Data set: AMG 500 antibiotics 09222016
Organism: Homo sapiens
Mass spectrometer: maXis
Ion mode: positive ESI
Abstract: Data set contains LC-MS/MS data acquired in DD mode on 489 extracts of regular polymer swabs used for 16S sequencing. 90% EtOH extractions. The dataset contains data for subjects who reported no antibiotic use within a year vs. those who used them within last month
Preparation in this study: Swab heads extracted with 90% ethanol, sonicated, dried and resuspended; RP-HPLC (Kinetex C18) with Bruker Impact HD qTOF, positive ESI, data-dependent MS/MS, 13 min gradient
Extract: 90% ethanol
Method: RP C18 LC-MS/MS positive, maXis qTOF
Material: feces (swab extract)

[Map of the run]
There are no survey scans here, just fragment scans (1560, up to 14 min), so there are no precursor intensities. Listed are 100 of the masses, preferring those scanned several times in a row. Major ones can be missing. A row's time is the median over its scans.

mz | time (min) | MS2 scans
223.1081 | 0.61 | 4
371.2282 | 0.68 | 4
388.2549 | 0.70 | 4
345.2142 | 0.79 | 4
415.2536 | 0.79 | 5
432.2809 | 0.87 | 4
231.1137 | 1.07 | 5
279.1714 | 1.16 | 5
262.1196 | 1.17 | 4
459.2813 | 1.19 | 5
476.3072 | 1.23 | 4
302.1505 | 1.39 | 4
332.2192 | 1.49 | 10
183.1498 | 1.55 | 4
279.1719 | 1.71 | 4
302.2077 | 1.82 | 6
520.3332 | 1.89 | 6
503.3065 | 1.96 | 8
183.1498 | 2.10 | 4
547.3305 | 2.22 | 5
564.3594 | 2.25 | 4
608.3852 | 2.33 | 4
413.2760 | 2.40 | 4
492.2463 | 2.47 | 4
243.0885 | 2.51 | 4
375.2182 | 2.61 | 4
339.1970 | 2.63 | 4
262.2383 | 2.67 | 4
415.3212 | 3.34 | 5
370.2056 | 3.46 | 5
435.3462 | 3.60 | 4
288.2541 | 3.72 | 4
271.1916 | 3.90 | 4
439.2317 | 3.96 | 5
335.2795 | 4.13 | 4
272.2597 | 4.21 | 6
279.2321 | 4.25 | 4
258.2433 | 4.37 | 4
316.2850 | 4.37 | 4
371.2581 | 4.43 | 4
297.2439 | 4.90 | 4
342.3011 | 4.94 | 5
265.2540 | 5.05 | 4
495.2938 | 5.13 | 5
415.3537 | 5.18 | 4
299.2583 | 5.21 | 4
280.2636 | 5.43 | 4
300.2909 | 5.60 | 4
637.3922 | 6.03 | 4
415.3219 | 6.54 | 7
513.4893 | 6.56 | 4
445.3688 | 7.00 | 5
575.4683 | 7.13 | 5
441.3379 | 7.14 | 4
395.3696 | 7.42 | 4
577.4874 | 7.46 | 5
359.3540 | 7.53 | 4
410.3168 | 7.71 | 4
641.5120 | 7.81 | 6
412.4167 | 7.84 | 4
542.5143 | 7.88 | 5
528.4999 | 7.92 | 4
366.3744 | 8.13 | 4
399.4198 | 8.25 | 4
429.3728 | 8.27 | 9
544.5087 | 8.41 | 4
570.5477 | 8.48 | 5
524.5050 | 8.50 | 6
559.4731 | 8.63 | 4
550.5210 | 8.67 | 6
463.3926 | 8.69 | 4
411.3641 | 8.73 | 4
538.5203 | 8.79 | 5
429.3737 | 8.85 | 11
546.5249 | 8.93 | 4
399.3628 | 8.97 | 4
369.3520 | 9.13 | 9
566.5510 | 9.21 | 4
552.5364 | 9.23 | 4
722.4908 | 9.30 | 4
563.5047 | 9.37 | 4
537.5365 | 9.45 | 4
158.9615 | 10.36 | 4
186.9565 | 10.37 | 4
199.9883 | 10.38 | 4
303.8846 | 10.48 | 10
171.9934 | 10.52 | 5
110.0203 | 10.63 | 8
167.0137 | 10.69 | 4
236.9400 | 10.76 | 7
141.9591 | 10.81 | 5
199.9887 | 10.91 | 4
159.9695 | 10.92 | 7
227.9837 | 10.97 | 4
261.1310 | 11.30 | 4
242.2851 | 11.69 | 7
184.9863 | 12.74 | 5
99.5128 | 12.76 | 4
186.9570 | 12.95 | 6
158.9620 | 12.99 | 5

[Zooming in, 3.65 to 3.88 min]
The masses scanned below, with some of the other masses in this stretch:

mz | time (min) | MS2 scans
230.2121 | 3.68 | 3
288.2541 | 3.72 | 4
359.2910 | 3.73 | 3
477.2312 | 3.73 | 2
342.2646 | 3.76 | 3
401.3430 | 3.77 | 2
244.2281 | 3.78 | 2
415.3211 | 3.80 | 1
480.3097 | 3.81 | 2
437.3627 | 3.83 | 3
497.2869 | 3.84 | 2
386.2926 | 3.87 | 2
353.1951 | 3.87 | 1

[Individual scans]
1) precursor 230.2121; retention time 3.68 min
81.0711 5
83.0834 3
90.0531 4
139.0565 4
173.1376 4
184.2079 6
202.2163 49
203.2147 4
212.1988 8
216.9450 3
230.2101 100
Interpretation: Likely formula C13H27NO2 ([M+H]+, ion C13H28NO2+). A better scan would help confirm this.
Assigned peaks: 81.0711: C6H9+; 202.2163: C12H28NO+ loss of CO; 230.2101: C13H28NO2+ (precursor)

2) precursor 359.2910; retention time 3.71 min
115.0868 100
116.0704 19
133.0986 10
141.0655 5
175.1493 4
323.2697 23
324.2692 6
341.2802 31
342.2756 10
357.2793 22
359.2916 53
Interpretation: [M+H]+ of C19H38N2O4; a weak lead is 3-hydroxytetradecanoyl ornithine, CCCCCCCCCCCC(O)CC(=O)NC(CCCN)C(=O)O or something close to it. Class: Carboxylic acids and derivatives.
Assigned peaks: 115.0868: C5H11N2O+; 116.0704: C5H10NO2+; 141.0655: C6H9N2O2+; 175.1493: C13H19+; 323.2697: C19H35N2O2+ loss of 2 H2O; 341.2802: C19H37N2O3+ loss of H2O; 359.2916: C19H39N2O4+ (precursor)

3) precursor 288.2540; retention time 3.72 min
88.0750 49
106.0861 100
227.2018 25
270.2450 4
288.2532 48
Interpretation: Lauryl diethanolamide, CCCCCCCCCCCC(=O)N(CCO)CCO or a close isomer (C16H33NO3, [M+H]+). Class: Fatty Acyls.
Structure candidates for C16H33NO3 [M+H]+, most likely first: 16% Lauryl diethanolamide, CCCCCCCCCCCC(=O)N(CCO)CCO; 84% other
Assigned peaks: 88.0750: C4H10NO+; 106.0861: C4H12NO2+; 227.2018: C14H27O2+ loss of C2H7NO; 270.2450: C16H32NO2+ loss of H2O; 288.2532: C16H34NO3+ (precursor)

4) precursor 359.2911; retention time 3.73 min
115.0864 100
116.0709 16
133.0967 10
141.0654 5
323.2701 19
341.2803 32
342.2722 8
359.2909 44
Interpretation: Likely 3-hydroxytetradecanoyl ornithine, CCCCCCCCCCCC(O)CC(=O)NC(CCCN)C(=O)O or a close isomer (C19H38N2O4, [M+H]+).
Assigned peaks: 115.0864: C5H11N2O+; 116.0709: C5H10NO2+; 133.0967: C5H13N2O2+; 141.0654: C6H9N2O2+; 323.2701: C19H35N2O2+ loss of 2 H2O; 341.2803: C19H37N2O3+ loss of H2O; 359.2909: C19H39N2O4+ (precursor)

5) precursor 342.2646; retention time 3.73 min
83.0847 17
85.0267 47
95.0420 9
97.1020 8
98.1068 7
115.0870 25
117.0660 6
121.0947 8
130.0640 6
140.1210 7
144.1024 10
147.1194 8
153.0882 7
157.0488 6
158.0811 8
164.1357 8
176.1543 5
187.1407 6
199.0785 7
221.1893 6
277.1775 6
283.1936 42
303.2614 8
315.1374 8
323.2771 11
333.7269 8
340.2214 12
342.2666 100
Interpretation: Elutes with scan 4, and the two masses fit one molecule, C19H38N2O4, as [M+H]+ there and [M+H-NH3]+ here. So this ion is probably C19H36NO4+.

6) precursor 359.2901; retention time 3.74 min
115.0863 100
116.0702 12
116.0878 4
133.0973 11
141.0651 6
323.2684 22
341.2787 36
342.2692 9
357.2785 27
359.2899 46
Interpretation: [M+H]+ of C19H38N2O4; a weak lead is 3-hydroxytetradecanoyl ornithine, CCCCCCCCCCCC(O)CC(=O)NC(CCCN)C(=O)O or something close to it. Class: Carboxylic acids and derivatives.
Assigned peaks: 115.0863: C5H11N2O+; 116.0702: C5H10NO2+; 133.0973: C5H13N2O2+; 141.0651: C6H9N2O2+; 323.2684: C19H35N2O2+ loss of 2 H2O; 341.2787: C19H37N2O3+ loss of H2O; 359.2899: C19H39N2O4+ (precursor)

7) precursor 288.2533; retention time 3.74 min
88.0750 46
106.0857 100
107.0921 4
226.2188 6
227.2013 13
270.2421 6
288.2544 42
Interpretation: Lauryl diethanolamide, CCCCCCCCCCCC(=O)N(CCO)CCO or a close isomer (C16H33NO3, [M+H]+).
Structure candidates for C16H33NO3 [M+H]+, most likely first: 16% Lauryl diethanolamide, CCCCCCCCCCCC(=O)N(CCO)CCO; 84% other
Assigned peaks: 88.0750: C4H10NO+; 106.0857: C4H12NO2+; 227.2013: C14H27O2+ loss of C2H7NO; 270.2421: C16H32NO2+ loss of H2O; 288.2544: C16H34NO3+ (precursor)

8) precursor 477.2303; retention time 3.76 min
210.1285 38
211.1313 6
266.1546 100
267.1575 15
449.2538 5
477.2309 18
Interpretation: [M+H]+, C29H33ClN2O2, CN(C)C(=O)C(CCN1CCC(O)(c2ccc(Cl)cc2)CC1)(c1ccccc1)c1ccccc1, Loperamide [level 2]. Class: Benzenoids / Benzene and substituted derivatives.
Assigned peaks: 210.1285: C15H16N+; 266.1546: C18H20NO+; 477.2309: C29H34ClN2O2+ (precursor)

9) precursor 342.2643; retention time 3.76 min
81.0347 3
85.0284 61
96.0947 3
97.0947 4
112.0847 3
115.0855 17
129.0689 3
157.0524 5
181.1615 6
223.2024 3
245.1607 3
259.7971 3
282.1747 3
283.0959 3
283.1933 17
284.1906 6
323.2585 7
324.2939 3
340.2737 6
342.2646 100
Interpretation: Elutes with scan 4, and together they fit one molecule, C19H38N2O4, as [M+H]+ there and [M+H-NH3]+ here. That would make the ion C19H36NO4+.
Assigned peaks: 81.0347: C5H5O+; 85.0284: C4H5O2+; 129.0689: C10H9+; 342.2646: C19H36NO4+ (precursor)

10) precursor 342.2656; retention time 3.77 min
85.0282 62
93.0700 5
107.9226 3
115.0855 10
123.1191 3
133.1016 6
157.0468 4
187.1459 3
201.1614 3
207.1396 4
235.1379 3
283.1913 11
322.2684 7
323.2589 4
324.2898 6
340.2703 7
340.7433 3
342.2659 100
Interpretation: Appears at about the same time as scan 4, and the two masses fit one molecule, C19H38N2O4, as [M+H]+ there and [M+H-NH3]+ here. From this scan alone: Level 3: CAR 12:1 | C19H35NO4 | [M+H]+.
Assigned peaks: 85.0282: C4H5O2+; 93.0700: C7H9+; 133.1016: C10H13+; 283.1913: C16H27O4+ loss of C3H9N; 342.2659: C19H36NO4+ (precursor)

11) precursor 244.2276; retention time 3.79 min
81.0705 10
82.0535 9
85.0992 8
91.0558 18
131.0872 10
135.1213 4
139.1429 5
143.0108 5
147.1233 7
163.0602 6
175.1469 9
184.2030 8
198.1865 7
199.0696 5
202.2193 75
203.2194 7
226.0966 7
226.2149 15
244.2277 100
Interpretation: Tentative composition C14H30NO2+.

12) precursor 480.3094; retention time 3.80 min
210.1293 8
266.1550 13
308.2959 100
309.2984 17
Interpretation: The ion is C23H47NO7P+. Class: Glycerophospholipids.
Structure candidates for C23H46NO7P [M+H]+, most likely first: 70% GP-NAE 18:1, CCCCCCCCC=CCCCCCCCC(=O)NCCOP(=O)(O)OCC(O)CO; 30% other
Assigned peaks: 210.1293: C15H16N+; 308.2959: C20H38NO+

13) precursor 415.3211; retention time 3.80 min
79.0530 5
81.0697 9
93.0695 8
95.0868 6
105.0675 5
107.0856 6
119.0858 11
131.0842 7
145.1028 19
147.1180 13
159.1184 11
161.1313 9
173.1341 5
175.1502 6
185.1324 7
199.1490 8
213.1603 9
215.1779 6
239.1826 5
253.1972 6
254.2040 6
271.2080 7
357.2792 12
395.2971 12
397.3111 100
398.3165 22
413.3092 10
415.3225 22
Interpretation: The ion is C27H43O3+.
Assigned peaks: 79.0530: C6H7+; 81.0697: C6H9+; 93.0695: C7H9+; 95.0868: C7H11+; 107.0856: C8H11+; 119.0858: C9H11+; 147.1180: C11H15+; 185.1324: C14H17+; 199.1490: C15H19+; 253.1972: C19H25+; 271.2080: C19H27O+; 357.2792: C24H37O2+ loss of C3H6O; 397.3111: C27H41O2+ loss of H2O; 415.3225: C27H43O3+ (precursor)

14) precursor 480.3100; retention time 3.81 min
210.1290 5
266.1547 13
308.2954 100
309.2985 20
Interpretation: Likely formula C23H46NO7P ([M+H]+, ion C23H47NO7P+).
Structure candidates for C23H46NO7P [M+H]+, most likely first: 49% GP-NAE 18:1, CCCCCCCCC=CCCCCCCCC(=O)NCCOP(=O)(O)OCC(O)CO; 3% CCCCCCCCC=CCCCCCCCC(=O)C(CN)OP(=O)(O)OCC(O)CO; 48% other
Assigned peaks: 210.1290: C15H16N+; 308.2954: C20H38NO+

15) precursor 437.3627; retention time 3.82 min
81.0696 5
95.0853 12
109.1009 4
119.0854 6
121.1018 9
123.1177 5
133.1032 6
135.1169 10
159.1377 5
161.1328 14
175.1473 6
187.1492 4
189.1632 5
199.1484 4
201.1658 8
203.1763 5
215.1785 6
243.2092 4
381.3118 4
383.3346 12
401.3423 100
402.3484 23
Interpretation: [M+H]+ of C27H48O4; a weak lead is CC(CCCC(CO)CO)C1CCC2C3C(O)CC4CC(O)CCC4(C)C3CCC12C or something close to it.
Structure candidates for C27H48O4 [M+H]+, most likely first: 26% CC(CCCC(CO)CO)C1CCC2C3C(O)CC4CC(O)CCC4(C)C3CCC12C; 74% other
Assigned peaks: 81.0696: C6H9+; 95.0853: C7H11+; 109.1009: C8H13+; 119.0854: C9H11+; 121.1018: C9H13+; 123.1177: C9H15+; 135.1169: C10H15+; 159.1377: C9H19O2+; 161.1328: C12H17+; 175.1473: C13H19+; 187.1492: C14H19+; 189.1632: C14H21+; 199.1484: C15H19+; 215.1785: C16H23+; 401.3423: C27H45O2+ loss of 2 H2O

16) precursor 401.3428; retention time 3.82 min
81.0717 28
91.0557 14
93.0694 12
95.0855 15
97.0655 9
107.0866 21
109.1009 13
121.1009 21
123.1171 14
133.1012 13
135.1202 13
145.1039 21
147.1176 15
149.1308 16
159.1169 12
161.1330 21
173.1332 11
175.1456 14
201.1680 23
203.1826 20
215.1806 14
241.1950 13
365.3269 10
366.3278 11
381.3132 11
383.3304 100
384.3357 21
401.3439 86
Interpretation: Appears at about the same time as scan 15, and together they fit one molecule, C27H48O4, as [M+H]+ there and [M+H-2H2O]+ here. That would make the ion C27H45O2+.
Structure candidates for C27H44O2 [M+H]+, most likely first: 25% alfacalcidol, C=C1C(=CC=C2CCCC3(C)C2CCC3C(C)CCCC(C)C)CC(O)CC1O; 8% cholesta-5,7-dien-3beta,24S-diol, CC(C)C(O)CCC(C)C1CCC2C3=CC=C4CC(O)CCC4(C)C3CCC21C; 5% 24-oxocholest-25-en-3beta-ol, C=C(C)C(=O)CCC(C)C1CCC2C3CCC4CC(O)CCC4(C)C3CCC12C; 5% 25-epoxycholesterol, CC(CCC1OC1(C)C)C1CCC2C3CC=C4CC(O)CCC4(C)C3CCC12C; 4% Colestolone, CC(C)CCCC(C)C1CC(=O)C2=C3CCC4CC(O)CCC4(C)C3CCC21C; 53% other
Assigned peaks: 93.0694: C7H9+; 95.0855: C7H11+; 97.0655: C6H9O+; 107.0866: C8H11+; 109.1009: C8H13+; 121.1009: C9H13+; 123.1171: C9H15+; 133.1012: C10H13+; 147.1176: C11H15+; 159.1169: C12H15+; 161.1330: C12H17+; 173.1332: C13H17+; 215.1806: C16H23+; 241.1950: C18H25+; 383.3304: C27H43O+ loss of H2O; 401.3439: C27H45O2+ (precursor)

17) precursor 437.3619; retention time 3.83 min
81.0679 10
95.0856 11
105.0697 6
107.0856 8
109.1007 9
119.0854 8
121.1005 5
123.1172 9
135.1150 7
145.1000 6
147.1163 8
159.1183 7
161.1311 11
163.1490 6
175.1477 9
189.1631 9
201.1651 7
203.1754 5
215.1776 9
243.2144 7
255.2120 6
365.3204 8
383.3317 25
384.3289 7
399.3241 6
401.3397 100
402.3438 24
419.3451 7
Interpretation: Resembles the [M+H]+ spectrum of 5beta-Cholestane-3alpha,7alpha,26-triol (CC(CO)CCCC(C)C1CCC2C3C(O)CC4CC(O)CCC4(C)C3CCC12C, m/z 421.3676); the precursor differs by +O. Formula C27H48O4, [M+H]+. Reads as an extra oxygen (hydroxylated or oxidized form). Treat the relationship as a lead only.
Assigned peaks: 95.0856: C7H11+; 105.0697: C8H9+; 107.0856: C8H11+; 109.1007: C8H13+; 119.0854: C9H11+; 121.1005: C9H13+; 123.1172: C9H15+; 145.1000: C11H13+; 147.1163: C11H15+; 159.1183: C12H15+; 163.1490: C12H19+; 175.1477: C13H19+; 189.1631: C14H21+; 201.1651: C15H21+; 383.3317: C27H43O+ loss of 3 H2O; 401.3397: C27H45O2+ loss of 2 H2O

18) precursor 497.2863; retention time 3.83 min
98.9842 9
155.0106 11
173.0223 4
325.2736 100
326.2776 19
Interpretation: Likely formula C23H45O9P ([M+H]+, ion C23H46O9P+). Class: Glycerophospholipids.
Assigned peaks: 98.9842: H4O4P+; 155.0106: C3H8O5P+; 325.2736: C20H37O3+

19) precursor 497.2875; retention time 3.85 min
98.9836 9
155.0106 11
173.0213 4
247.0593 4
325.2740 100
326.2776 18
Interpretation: Likely formula C23H45O9P ([M+H]+, ion C23H46O9P+). Class: Glycerophospholipids.
Assigned peaks: 98.9836: H4O4P+; 155.0106: C3H8O5P+; 173.0213: C3H10O6P+; 325.2740: C20H37O3+

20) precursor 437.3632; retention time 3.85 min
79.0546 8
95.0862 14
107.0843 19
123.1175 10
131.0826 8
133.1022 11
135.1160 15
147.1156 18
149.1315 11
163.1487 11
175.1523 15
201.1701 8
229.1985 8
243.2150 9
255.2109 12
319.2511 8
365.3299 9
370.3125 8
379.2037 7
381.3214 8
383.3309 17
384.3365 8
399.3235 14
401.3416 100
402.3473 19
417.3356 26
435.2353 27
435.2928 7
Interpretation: Likely formula C27H48O4 ([M+H]+, ion C27H49O4+).
Structure candidates for C27H48O4 [M+H]+, most likely first: 5% CC(CCCC(CO)CO)C1CCC2C3C(O)CC4CC(O)CCC4(C)C3CCC12C; 5% CC(CCC(O)C(C)(C)O)C1CCC2C3C(O)CC4CC(O)CCC4(C)C3CCC12C; 4% 5beta-cholestane-3alpha,7alpha,12alpha,24-tetrol, CC(C)C(O)CCC(C)C1CCC2C3C(O)CC4CC(O)CCC4(C)C3CC(O)C12C; 3% 5beta-Cholestane-3alpha,7alpha,25,26-tetrol, CC(CCCC(C)(O)CO)C1CCC2C3C(O)CC4CC(O)CCC4(C)C3CCC12C; 83% other
Assigned peaks: 79.0546: C6H7+; 95.0862: C7H11+; 123.1175: C9H15+; 133.1022: C10H13+; 135.1160: C10H15+; 149.1315: C11H17+; 163.1487: C12H19+; 383.3309: C27H43O+ loss of 3 H2O; 401.3416: C27H45O2+ loss of 2 H2O

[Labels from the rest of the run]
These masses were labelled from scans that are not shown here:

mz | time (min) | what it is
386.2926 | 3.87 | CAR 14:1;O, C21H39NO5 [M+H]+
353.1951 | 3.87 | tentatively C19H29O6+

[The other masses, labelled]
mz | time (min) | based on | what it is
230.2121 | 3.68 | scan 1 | probably C13H27NO2 [M+H]+
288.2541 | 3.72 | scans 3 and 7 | Lauryl diethanolamide or an isomer, C16H33NO3 [M+H]+, usually a lab contaminant
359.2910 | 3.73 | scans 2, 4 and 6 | likely 3-hydroxytetradecanoyl ornithine or an isomer, C19H38N2O4 [M+H]+
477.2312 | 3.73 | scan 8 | putatively Loperamide, C29H33ClN2O2 [M+H]+
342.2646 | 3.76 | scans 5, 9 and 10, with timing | CAR 12:1, C19H35NO4 [M+H]+, though it may just be [M+H-NH3]+ of the molecule that gives 359.2910 (likely 3-hydroxytetradecanoyl ornithine or an isomer)
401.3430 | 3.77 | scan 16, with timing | probably [M+H-2H2O]+ of the molecule that gives 437.3627 (C27H48O4)
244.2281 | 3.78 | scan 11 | tentatively C14H30NO2+
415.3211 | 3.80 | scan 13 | C27H43O3+
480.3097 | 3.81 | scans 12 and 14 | probably C23H46NO7P [M+H]+
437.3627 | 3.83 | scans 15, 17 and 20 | tentatively CC(CCCC(CO)CO)C1CCC2C3C(O)CC4CC(O)CCC4(C)C3CCC12C or an isomer, C27H48O4 [M+H]+
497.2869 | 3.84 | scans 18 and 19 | probably C23H45O9P [M+H]+

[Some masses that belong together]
- At 3.83 min, 2 masses probably come from one molecule, tentatively CC(CCCC(CO)CO)C1CCC2C3C(O)CC4CC(O)CCC4(C)C3CCC12C or an isomer (C27H48O4): 437.3627 [M+H]+ and 401.3430 [M+H-2H2O]+.